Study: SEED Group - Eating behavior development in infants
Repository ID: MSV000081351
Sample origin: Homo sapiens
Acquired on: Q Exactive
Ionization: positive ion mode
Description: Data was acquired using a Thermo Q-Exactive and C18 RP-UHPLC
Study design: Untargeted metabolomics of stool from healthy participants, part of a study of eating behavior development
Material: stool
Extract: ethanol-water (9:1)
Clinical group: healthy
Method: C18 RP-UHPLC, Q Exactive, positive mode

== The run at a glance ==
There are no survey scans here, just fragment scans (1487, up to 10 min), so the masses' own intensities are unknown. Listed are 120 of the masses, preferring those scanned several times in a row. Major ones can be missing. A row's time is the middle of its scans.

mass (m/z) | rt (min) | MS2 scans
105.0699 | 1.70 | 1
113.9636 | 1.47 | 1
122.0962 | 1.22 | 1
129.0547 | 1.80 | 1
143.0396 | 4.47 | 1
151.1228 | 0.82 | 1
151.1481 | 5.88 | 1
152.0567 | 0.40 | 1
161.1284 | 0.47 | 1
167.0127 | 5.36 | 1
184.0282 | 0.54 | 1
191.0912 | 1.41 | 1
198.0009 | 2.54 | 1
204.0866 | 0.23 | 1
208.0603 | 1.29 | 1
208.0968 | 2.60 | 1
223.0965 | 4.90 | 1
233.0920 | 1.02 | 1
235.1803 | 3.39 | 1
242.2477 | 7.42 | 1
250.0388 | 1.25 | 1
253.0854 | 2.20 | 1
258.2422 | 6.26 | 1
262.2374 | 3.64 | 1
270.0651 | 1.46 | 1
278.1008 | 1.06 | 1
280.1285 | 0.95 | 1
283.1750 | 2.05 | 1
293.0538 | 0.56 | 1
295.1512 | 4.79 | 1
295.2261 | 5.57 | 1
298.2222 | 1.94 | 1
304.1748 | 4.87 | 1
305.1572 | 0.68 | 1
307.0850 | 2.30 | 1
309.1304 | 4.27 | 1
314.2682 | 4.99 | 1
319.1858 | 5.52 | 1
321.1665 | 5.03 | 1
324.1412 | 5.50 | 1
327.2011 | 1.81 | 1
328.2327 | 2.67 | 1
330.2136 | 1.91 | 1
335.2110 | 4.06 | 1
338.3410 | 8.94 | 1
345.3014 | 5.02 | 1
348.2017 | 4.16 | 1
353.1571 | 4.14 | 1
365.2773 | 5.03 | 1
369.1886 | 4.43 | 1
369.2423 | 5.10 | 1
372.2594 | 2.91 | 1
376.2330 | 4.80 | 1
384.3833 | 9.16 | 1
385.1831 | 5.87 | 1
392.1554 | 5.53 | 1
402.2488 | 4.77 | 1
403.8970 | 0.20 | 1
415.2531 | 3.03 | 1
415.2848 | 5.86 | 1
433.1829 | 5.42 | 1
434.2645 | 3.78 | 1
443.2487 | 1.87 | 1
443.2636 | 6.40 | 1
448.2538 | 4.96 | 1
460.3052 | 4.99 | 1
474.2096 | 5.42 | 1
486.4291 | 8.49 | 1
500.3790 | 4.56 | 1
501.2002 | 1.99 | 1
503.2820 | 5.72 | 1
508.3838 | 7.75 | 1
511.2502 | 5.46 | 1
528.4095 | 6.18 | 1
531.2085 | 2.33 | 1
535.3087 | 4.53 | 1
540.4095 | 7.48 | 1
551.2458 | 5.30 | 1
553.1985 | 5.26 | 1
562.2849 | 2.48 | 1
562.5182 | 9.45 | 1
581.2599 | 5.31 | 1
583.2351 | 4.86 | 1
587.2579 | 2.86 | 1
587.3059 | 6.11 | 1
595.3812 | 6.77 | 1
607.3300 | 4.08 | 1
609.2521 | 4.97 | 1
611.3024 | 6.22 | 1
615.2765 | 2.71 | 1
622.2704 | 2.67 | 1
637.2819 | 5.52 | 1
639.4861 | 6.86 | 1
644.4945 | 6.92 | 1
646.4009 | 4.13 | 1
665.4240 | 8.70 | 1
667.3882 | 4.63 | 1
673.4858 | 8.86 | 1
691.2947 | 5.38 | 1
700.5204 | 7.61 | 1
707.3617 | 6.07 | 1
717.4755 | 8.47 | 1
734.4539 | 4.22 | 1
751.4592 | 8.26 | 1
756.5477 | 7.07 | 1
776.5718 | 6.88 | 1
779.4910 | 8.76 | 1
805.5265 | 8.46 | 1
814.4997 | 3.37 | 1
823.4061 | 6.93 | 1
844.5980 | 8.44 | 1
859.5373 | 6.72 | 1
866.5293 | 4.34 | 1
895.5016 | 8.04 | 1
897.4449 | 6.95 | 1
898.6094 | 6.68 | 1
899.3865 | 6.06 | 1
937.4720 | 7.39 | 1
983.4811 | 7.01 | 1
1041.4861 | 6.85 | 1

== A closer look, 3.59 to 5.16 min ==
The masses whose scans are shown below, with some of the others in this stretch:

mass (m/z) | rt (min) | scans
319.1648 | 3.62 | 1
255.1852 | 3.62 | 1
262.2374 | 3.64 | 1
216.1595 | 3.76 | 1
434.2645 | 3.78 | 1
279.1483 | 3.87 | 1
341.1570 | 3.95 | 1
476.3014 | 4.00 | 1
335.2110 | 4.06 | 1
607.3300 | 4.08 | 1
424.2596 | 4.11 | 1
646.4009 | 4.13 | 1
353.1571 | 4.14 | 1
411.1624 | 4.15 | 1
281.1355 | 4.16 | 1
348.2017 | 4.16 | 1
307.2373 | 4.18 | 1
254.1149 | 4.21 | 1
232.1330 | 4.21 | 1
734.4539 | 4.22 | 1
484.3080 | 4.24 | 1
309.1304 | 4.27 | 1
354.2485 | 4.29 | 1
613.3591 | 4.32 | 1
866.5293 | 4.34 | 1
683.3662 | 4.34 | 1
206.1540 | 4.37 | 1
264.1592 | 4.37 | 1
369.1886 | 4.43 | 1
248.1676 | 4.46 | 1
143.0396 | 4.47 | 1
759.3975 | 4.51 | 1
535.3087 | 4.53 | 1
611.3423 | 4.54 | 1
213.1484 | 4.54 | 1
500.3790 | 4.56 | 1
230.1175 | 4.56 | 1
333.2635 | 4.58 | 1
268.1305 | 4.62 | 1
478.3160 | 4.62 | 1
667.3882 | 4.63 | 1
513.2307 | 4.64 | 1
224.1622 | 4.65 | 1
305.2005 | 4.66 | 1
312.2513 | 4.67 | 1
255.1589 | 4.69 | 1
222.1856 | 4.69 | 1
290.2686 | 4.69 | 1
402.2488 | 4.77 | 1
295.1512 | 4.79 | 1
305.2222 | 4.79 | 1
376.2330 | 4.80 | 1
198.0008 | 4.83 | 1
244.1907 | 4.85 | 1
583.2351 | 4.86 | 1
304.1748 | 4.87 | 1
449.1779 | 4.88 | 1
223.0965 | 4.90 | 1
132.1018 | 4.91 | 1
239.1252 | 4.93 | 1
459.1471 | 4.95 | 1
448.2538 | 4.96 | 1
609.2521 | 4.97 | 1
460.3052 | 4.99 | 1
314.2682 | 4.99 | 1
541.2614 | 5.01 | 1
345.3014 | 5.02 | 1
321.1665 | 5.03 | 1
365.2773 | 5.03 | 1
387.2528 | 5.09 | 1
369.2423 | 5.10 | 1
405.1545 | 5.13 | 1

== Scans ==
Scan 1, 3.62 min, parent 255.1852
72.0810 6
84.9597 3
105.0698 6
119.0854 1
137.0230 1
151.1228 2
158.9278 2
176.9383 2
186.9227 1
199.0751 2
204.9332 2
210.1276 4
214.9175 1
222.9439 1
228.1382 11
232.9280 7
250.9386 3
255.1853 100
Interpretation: Tentative composition C17H23N2+.

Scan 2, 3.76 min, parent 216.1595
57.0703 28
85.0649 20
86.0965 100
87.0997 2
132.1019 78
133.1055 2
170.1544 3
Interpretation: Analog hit: Leu-C7:0 | CCCCCCC(=O)NC(CC(C)C)C(=O)O | [M+H]+ | delta -28.0313 | -C2H4. So [M+H]+ of C11H21NO3.
Peaks:
57.0703 = C4H9+ (C7H13NO3 lost)
85.0649 = C5H9O+ (C6H13NO2 lost)
86.0965 = C5H12N+ (C6H10O3 lost)
132.1019 = C6H14NO2+ (C5H8O lost)
170.1544 = C10H20NO+ (CH2O2 lost)

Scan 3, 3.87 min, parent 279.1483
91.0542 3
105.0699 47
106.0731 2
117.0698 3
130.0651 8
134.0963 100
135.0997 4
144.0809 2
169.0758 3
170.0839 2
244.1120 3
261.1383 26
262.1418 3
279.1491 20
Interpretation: Likely 1-(1H-indol-3-yl)-2-(2-phenylethylamino)ethanone, O=C(CNCCc1ccccc1)c1c[nH]c2ccccc12 (C18H18N2O, [M+H]+).
Chance of each structure for C18H18N2O [M+H]+:
1-(1H-indol-3-yl)-2-(2-phenylethylamino)ethanone, O=C(CNCCc1ccccc1)c1c[nH]c2ccccc12 0.75
other 0.25
Peaks:
105.0699 = C8H9+ (piece *CCc1ccccc1)
130.0651 = C9H8N+ indolylmethyl (quinolinium)
134.0963 = C9H12N+ (piece *CNCCc1ccccc1)
261.1383 = C18H17N2+ (H2O lost)
279.1491 = C18H19N2O+ (precursor)

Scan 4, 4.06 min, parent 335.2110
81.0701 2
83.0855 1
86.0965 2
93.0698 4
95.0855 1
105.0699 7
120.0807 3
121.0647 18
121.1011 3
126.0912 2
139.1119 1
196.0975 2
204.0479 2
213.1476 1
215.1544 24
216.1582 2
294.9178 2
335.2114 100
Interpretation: Likely formula C22H26N2O ([M+H]+, ion C22H27N2O+).
Peaks:
81.0701 = C6H9+
83.0855 = C6H11+
86.0965 = C5H12N+
93.0698 = C7H9+
95.0855 = C7H11+
105.0699 = C8H9+
120.0807 = C8H10N+
121.0647 = C8H9O+
121.1011 = C9H13+
126.0912 = C7H12NO+
139.1119 = C9H15O+ (C13H12N2 lost)
215.1544 = C14H19N2+ (C8H8O lost)
335.2114 = C22H27N2O+ (precursor)

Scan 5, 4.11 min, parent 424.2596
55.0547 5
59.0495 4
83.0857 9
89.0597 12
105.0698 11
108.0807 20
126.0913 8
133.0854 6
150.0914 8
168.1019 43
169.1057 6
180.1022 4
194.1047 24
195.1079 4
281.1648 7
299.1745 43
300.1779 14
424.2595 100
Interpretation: Tentative composition C25H34N3O3+.
Peaks:
55.0547 = C4H7+
59.0495 = C3H7O+
83.0857 = C6H11+
105.0698 = C8H9+
108.0807 = C7H10N+
126.0913 = C7H12NO+
150.0914 = C9H12NO+
168.1019 = C9H14NO2+
180.1022 = C10H14NO2+
194.1047 = C10H14N2O2+•
281.1648 = C18H21N2O+ (C7H13NO2 lost)
299.1745 = C18H23N2O2+ (C7H11NO lost)
424.2595 = C25H34N3O3+ (precursor)

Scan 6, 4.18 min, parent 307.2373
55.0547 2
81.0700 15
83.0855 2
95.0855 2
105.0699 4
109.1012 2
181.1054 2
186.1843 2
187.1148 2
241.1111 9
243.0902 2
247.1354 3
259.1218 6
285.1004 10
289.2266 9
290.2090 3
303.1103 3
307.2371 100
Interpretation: Ion formula C18H31N2O2+; adduct and structure open.

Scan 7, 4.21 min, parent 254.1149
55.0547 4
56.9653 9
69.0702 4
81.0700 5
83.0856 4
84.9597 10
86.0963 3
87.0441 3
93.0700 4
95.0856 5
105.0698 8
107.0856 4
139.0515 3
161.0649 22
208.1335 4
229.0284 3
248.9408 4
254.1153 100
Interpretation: Ion formula C14H17NNaO2+; adduct and structure open. Another ion of the same compound would help confirm this.

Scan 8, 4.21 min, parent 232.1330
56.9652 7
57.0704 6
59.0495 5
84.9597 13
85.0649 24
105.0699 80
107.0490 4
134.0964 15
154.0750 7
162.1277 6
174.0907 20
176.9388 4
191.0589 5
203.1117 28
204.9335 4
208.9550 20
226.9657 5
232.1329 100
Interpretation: Likely formula C14H17NO2 ([M+H]+, ion C14H18NO2+).
Peaks:
57.0704 = C4H9+ (C10H9NO2 lost)
59.0495 = C3H7O+ (C11H11NO lost)
85.0649 = C5H9O+ (C9H9NO lost)
105.0699 = C8H9+ (C6H9NO2 lost)
107.0490 = C7H7O+ (C7H11NO lost)
134.0964 = C9H12N+ (C5H6O2 lost)
162.1277 = C11H16N+ (C3H2O2 lost)
174.0907 = C11H12NO+ (C3H6O lost)
232.1329 = C14H18NO2+ (precursor)

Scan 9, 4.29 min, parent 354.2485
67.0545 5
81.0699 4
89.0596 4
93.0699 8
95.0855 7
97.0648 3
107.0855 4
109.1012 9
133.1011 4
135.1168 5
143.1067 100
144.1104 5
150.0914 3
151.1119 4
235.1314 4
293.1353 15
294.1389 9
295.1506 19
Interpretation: Likely formula C16H32O7 ([M+NH4]+, ion C16H36NO7+).
Peaks:
67.0545 = C5H7+
89.0596 = C4H9O2+
93.0699 = C7H9+
95.0855 = C7H11+
107.0855 = C8H11+
109.1012 = C8H13+
135.1168 = C10H15+
143.1067 = C8H15O2+
151.1119 = C10H15O+

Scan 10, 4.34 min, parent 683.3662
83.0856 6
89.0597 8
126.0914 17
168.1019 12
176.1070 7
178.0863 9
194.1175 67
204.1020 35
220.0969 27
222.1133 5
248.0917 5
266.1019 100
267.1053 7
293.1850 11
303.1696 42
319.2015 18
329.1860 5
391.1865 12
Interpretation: Low-mass fragments fit 89.0597 C4H9O2+, 83.0856 C6H11+.

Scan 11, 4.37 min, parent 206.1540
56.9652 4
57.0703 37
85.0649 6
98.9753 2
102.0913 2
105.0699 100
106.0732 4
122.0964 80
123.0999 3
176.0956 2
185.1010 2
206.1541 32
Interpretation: Likely formula C13H19NO ([M+H]+, ion C13H20NO+). Likely class: Fatty Acyls.
Chance of each structure for C13H19NO [M+H]+:
N-(2-phenylethyl)pentanamide, CCCCC(=O)NCCc1ccccc1 0.19
3-methyl-n-(2-phenylethyl)butanamide, CC(C)CC(=O)NCCc1ccccc1 0.19
2-Methylbutyric acid 2-phenylethylamide, CCC(C)C(=O)NCCc1ccccc1 0.03
other 0.59
Peaks:
57.0703 = C4H9+ (C9H11NO lost)
85.0649 = C5H9O+ (C8H11N lost)
105.0699 = C8H9+ (C5H11NO lost)
122.0964 = C8H12N+ (C5H8O lost)
206.1541 = C13H20NO+ (precursor)

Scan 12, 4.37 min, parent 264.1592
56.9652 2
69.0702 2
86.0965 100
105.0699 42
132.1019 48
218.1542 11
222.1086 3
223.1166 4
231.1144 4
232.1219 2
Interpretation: Likely formula C15H21NO3 ([M+H]+, ion C15H22NO3+). Likely class: Carboxylic acids and derivatives.
Peaks:
86.0965 = C5H12N+ (C10H10O3 lost)
105.0699 = C8H9+ (C7H13NO3 lost)
132.1019 = C6H14NO2+ (C9H8O lost)
218.1542 = C14H20NO+ (CH2O2 lost)

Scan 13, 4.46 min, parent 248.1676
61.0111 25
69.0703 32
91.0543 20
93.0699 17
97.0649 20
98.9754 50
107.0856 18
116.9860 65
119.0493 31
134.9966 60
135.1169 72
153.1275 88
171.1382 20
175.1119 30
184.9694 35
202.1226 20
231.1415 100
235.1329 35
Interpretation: Tentative composition C12H26NO2S+.
Peaks:
61.0111 = C2H5S+ (C10H21NO2 lost)
69.0703 = C5H9+ (C7H17NO2S lost)
91.0543 = C7H7+
93.0699 = C7H9+
97.0649 = C6H9O+
107.0856 = C8H11+
135.1169 = C10H15+
153.1275 = C10H17O+
171.1382 = C10H19O2+ (C2H7NS lost)
231.1415 = C12H23O2S+ (NH3 lost)

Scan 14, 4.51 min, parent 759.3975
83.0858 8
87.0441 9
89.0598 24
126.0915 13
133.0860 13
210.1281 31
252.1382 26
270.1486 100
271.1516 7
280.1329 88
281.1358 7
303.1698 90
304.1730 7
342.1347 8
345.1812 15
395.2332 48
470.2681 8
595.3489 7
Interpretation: Low-mass fragments fit 126.0915 C7H12NO+, 89.0598 C4H9O2+, 87.0441 C4H7O2+, 83.0858 C6H11+. Often a marker: 89.0598 (polyethylene glycol unit); isomers are possible.

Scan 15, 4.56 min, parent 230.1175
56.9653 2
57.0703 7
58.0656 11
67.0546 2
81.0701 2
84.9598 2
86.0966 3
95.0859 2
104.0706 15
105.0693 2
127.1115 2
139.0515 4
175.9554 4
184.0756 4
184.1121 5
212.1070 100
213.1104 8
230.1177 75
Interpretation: Likely formula C14H15NO2 ([M+H]+, ion C14H16NO2+).
Peaks:
57.0703 = C4H9+ (C10H7NO2 lost)
58.0656 = C3H8N+ (C11H8O2 lost)
104.0706 = C4H10NO2+ (C10H6 lost)
184.0756 = C12H10NO+ (C2H6O lost)
184.1121 = C13H14N+ (CH2O2 lost)
212.1070 = C14H14NO+ (H2O lost)
230.1177 = C14H16NO2+ (precursor)

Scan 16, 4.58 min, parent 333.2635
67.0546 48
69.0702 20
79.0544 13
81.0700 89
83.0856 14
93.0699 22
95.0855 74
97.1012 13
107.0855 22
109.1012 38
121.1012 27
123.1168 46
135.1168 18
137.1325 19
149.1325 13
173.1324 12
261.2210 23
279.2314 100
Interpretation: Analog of 13,14-dihydro Prostaglandin F1-alpha (CCCCCC(O)CCC1C(O)CC(O)C1CCCCCCC(=O)O); mass difference -26.0157, -C2H2. Formula C18H36O5, [M+H]+. Probably C2H2 fewer; the site is not known. The formula is firmer than the structure.
Peaks:
67.0546 = C5H7+
69.0702 = C5H9+
79.0544 = C6H7+
81.0700 = C6H9+
83.0856 = C6H11+
93.0699 = C7H9+
95.0855 = C7H11+
97.1012 = C7H13+
107.0855 = C8H11+
109.1012 = C8H13+
121.1012 = C9H13+
123.1168 = C9H15+
135.1168 = C10H15+
137.1325 = C10H17+
149.1325 = C11H17+
173.1324 = C13H17+
261.2210 = C18H29O+
279.2314 = C18H31O2+ (3 H2O lost)

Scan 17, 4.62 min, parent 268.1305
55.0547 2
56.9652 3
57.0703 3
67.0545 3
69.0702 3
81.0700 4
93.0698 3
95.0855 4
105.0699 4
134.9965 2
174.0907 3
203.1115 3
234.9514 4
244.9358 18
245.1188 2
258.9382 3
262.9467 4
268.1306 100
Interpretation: Low-mass fragments fit 105.0699 C8H9+, 95.0855 C7H11+, 93.0698 C7H9+, 81.0700 C6H9+, 69.0702 C5H9+, 67.0545 C5H7+, 57.0703 C4H9+, 55.0547 C4H7+.

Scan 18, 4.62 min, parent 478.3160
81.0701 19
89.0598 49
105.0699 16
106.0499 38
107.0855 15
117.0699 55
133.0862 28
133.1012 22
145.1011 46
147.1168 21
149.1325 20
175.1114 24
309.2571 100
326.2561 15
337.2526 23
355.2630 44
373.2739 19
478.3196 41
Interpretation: Ion formula C27H44NO6+; adduct and structure open.
Peaks:
81.0701 = C6H9+
105.0699 = C8H9+
106.0499 = C3H8NO3+
107.0855 = C8H11+
117.0699 = C9H9+
145.1011 = C11H13+
147.1168 = C11H15+
149.1325 = C11H17+
175.1114 = C12H15O+
309.2571 = C23H33+ (C4H11NO6 lost)
337.2526 = C24H33O+
355.2630 = C24H35O2+ (C3H9NO4 lost)
373.2739 = C24H37O3+ (C3H7NO3 lost)
478.3196 = C27H44NO6+ (precursor)

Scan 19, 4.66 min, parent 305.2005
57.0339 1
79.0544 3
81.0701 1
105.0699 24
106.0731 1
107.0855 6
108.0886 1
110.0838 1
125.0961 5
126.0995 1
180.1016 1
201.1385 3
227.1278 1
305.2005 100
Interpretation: Ion formula C21H25N2+; adduct and structure open.
Peaks:
79.0544 = C6H7+
105.0699 = C8H9+
107.0855 = C8H11+ (C13H14N2 lost)
201.1385 = C13H17N2+ (C8H8 lost)
305.2005 = C21H25N2+ (precursor)

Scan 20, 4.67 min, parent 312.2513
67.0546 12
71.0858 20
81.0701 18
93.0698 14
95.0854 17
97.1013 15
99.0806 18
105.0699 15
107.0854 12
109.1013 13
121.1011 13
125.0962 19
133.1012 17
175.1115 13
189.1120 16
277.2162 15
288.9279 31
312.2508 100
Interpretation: Low-mass fragments fit 121.1011 C9H13+, 109.1013 C8H13+, 107.0854 C8H11+, 105.0699 C8H9+, 99.0806 C6H11O+, 97.1013 C7H13+, 95.0854 C7H11+, 93.0698 C7H9+, 81.0701 C6H9+, 71.0858 C5H11+, 67.0546 C5H7+.

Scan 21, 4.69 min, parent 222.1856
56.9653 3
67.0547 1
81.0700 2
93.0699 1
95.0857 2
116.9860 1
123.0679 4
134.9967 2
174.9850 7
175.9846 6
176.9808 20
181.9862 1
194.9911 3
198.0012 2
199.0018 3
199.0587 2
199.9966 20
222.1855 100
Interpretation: Low-mass fragments fit 95.0857 C7H11+, 93.0699 C7H9+, 81.0700 C6H9+, 67.0547 C5H7+.

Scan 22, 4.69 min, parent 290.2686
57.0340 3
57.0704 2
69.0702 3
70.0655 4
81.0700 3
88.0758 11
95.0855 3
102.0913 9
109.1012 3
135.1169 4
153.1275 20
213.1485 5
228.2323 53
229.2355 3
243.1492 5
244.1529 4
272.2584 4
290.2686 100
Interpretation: [M+H]+ of C16H35NO3; probably 2-[decyl-[2-(2-hydroxyethoxy)ethyl]amino]ethanol, CCCCCCCCCCN(CCO)CCOCCO or a near isomer.
Peaks:
57.0340 = C3H5O+
57.0704 = C4H9+
69.0702 = C5H9+
70.0655 = C4H8N+
81.0700 = C6H9+
88.0758 = C4H10NO+
95.0855 = C7H11+
102.0913 = C5H12NO+ (C11H24O2 lost)
109.1012 = C8H13+
135.1169 = C10H15+
153.1275 = C10H17O+
228.2323 = C14H30NO+ (C2H6O2 lost)
272.2584 = C16H34NO2+ (H2O lost)
290.2686 = C16H36NO3+ (precursor)

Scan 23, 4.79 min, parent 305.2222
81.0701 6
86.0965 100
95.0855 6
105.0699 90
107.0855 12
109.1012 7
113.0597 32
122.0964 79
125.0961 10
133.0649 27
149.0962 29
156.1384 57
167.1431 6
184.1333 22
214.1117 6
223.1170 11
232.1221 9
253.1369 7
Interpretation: Likely formula C18H28N2O2 ([M+H]+, ion C18H29N2O2+). Likely class: Carboxylic acids and derivatives.
Chance of each structure for C18H28N2O2 [M+H]+:
2-(butanoylamino)-4-methyl-N-(2-phenylethyl)pentanamide, CCCC(=O)NC(CC(C)C)C(=O)NCCc1ccccc1 0.13
CCCC(=O)NC(C(=O)NCCc1ccccc1)C(C)CC (in silico) 0.04
other 0.83
Peaks:
81.0701 = C6H9+
86.0965 = C5H12N+
95.0855 = C7H11+
105.0699 = C8H9+
107.0855 = C8H11+ (C10H18N2O2 lost)
109.1012 = C8H13+ (C10H16N2O2 lost)
113.0597 = C6H9O2+ (C12H20N2 lost)
122.0964 = C8H12N+ (C10H17NO2 lost)
125.0961 = C8H13O+ (C10H16N2O lost)
133.0649 = C9H9O+ (C9H20N2O lost)
149.0962 = C10H13O+ (C8H16N2O lost)
156.1384 = C9H18NO+ (C9H11NO lost)
167.1431 = C11H19O+ (C7H10N2O lost)
184.1333 = C10H18NO2+ (C8H11N lost)

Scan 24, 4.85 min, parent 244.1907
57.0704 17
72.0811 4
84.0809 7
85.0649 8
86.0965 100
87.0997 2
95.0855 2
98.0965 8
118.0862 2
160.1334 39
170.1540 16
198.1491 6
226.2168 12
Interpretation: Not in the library, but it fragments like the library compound (CCCCC(=O)NC(CC(C)C)C(=O)O) offset by +28.0313 = +C2H4. Ion C13H26NO3+, neutral C13H25NO3. The link is tentative.
Peaks:
57.0704 = C4H9+ (C9H17NO3 lost)
85.0649 = C5H9O+ (C8H17NO2 lost)
86.0965 = C5H12N+ (C8H14O3 lost)
95.0855 = C7H11+ (C6H15NO3 lost)
160.1334 = C8H18NO2+ (C5H8O lost)
170.1540 = C10H20NO+ (C3H6O2 lost)

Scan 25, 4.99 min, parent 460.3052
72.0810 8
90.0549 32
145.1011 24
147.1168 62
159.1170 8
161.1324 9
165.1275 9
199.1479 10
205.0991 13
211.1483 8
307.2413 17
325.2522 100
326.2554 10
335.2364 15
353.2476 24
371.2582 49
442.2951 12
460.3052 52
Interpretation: Likely formula C27H41NO5 ([M+H]+, ion C27H42NO5+). Likely class: Steroids and steroid derivatives.
Peaks:
72.0810 = C4H10N+
90.0549 = C3H8NO2+
145.1011 = C11H13+
147.1168 = C11H15+
159.1170 = C12H15+
161.1324 = C12H17+
165.1275 = C11H17O+
199.1479 = C15H19+
211.1483 = C16H19+
307.2413 = C23H31+ (C4H11NO5 lost)
325.2522 = C23H33O+ (C4H9NO4 lost)
335.2364 = C24H31O+
353.2476 = C24H33O2+ (C3H9NO3 lost)
371.2582 = C24H35O3+ (C3H7NO2 lost)
442.2951 = C27H40NO4+ (H2O lost)
460.3052 = C27H42NO5+ (precursor)

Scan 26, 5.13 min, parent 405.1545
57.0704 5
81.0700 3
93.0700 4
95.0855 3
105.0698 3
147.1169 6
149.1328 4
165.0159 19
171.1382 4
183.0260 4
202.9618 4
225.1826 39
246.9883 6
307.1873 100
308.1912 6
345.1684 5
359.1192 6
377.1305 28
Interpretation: Likely formula C16H30O8S ([M+Na]+, ion C16H30NaO8S+). Likely class: Fatty Acyls.
Chance of each structure for C16H30O8S [M+Na]+:
4-(2-decoxyethoxy)-4-oxo-3-sulfobutanoic acid, CCCCCCCCCCOCCOC(=O)C(CC(=O)O)S(=O)(=O)O 0.16
CCCCCCCCCCOCCOC(=O)CC(C(=O)O)S(=O)(=O)O (in silico) 0.07
other 0.77
Peaks:
57.0704 = C4H9+
147.1169 = C11H15+
225.1826 = C12H26NaO2+ (C4H4O6S lost)
246.9883 = C6H8NaO7S+ (C10H22O lost)
307.1873 = C16H28NaO4+ (H2O4S lost)

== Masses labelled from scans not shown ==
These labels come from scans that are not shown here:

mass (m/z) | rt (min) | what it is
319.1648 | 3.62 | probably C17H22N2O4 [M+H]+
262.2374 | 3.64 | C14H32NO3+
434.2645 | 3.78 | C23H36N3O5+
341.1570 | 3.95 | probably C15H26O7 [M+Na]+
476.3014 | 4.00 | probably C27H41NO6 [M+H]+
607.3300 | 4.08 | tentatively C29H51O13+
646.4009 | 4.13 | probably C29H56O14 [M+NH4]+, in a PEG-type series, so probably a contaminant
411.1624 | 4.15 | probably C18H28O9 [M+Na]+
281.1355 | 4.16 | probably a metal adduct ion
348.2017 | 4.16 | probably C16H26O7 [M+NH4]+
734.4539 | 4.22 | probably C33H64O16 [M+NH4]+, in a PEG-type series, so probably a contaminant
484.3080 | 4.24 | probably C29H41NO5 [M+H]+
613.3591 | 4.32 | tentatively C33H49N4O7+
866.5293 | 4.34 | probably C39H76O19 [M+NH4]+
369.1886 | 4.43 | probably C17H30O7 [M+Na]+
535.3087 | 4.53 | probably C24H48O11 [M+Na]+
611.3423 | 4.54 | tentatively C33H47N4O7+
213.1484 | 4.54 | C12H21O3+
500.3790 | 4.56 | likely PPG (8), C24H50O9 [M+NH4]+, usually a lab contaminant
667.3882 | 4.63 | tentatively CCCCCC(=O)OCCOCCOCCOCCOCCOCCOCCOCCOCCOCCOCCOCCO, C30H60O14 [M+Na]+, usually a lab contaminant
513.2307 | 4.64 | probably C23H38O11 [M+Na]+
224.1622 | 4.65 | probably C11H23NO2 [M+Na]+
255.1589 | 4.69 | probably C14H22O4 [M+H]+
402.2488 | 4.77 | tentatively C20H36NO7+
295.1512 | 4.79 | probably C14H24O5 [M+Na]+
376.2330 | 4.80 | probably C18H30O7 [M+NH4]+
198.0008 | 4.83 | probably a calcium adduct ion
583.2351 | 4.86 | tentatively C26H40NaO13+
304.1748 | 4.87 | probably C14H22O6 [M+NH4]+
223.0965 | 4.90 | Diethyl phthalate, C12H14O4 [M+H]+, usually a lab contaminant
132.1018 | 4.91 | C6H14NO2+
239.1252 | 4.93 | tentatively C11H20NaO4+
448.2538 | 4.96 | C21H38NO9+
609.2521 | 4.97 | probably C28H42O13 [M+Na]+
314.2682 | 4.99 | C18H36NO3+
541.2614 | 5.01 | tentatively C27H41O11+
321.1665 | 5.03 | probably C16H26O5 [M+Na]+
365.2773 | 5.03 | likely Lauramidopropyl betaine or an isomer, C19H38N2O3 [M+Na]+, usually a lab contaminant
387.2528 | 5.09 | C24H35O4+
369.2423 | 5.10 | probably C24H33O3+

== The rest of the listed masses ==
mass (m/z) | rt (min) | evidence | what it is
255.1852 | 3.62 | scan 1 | tentatively C17H23N2+
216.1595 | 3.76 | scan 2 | probably C11H21NO3 [M+H]+
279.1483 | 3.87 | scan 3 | likely 1-(1H-indol-3-yl)-2-(2-phenylethylamino)ethanone, C18H18N2O [M+H]+
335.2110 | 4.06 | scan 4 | probably C22H26N2O [M+H]+
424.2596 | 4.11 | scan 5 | tentatively C25H34N3O3+
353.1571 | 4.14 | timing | probably [M+Na]+ of the molecule that gives 348.2017 (C16H26O7)
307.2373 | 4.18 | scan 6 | probably C18H31N2O2+
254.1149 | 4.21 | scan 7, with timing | probably [M+Na]+ of the molecule that gives 232.1330 (C14H17NO2)
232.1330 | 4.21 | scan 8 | probably C14H17NO2 [M+H]+
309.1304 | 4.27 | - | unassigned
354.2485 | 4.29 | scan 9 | probably C16H32O7 [M+NH4]+
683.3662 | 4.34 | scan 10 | unassigned
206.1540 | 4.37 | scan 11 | probably C13H19NO [M+H]+
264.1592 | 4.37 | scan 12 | probably C15H21NO3 [M+H]+
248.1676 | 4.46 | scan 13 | tentatively C12H26NO2S+
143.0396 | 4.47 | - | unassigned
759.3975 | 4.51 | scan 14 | unassigned
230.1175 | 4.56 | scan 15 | probably C14H15NO2 [M+H]+
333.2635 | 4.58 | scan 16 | probably C18H36O5 [M+H]+
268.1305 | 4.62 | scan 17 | unassigned
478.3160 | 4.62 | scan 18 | C27H44NO6+
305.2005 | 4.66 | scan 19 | C21H25N2+
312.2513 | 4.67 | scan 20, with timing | probably [M+Na]+ of the molecule that gives 290.2686 (C16H35NO3), usually a lab contaminant
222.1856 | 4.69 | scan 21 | unassigned
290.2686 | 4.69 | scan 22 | likely 2-[decyl-[2-(2-hydroxyethoxy)ethyl]amino]ethanol or an isomer, C16H35NO3 [M+H]+, usually a lab contaminant
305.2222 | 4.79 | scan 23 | probably C18H28N2O2 [M+H]+
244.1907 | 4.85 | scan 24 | C13H26NO3+
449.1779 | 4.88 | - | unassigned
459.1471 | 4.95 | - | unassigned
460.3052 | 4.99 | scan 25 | probably C27H41NO5 [M+H]+
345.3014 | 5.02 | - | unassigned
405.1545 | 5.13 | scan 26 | probably C16H30O8S [M+Na]+

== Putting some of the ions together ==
- At 4.16 min, 2 masses probably come from one molecule, C16H26O7: 348.2017 [M+NH4]+ and 353.1571 [M+Na]+.
- At 4.21 min, 2 masses probably come from one molecule, C14H17NO2: 232.1330 [M+H]+ and 254.1149 [M+Na]+.
- At 4.69 min, 2 masses probably come from one molecule, likely 2-[decyl-[2-(2-hydroxyethoxy)ethyl]amino]ethanol or an isomer (C16H35NO3), usually a lab contaminant: 290.2686 [M+H]+ and 312.2513 [M+Na]+.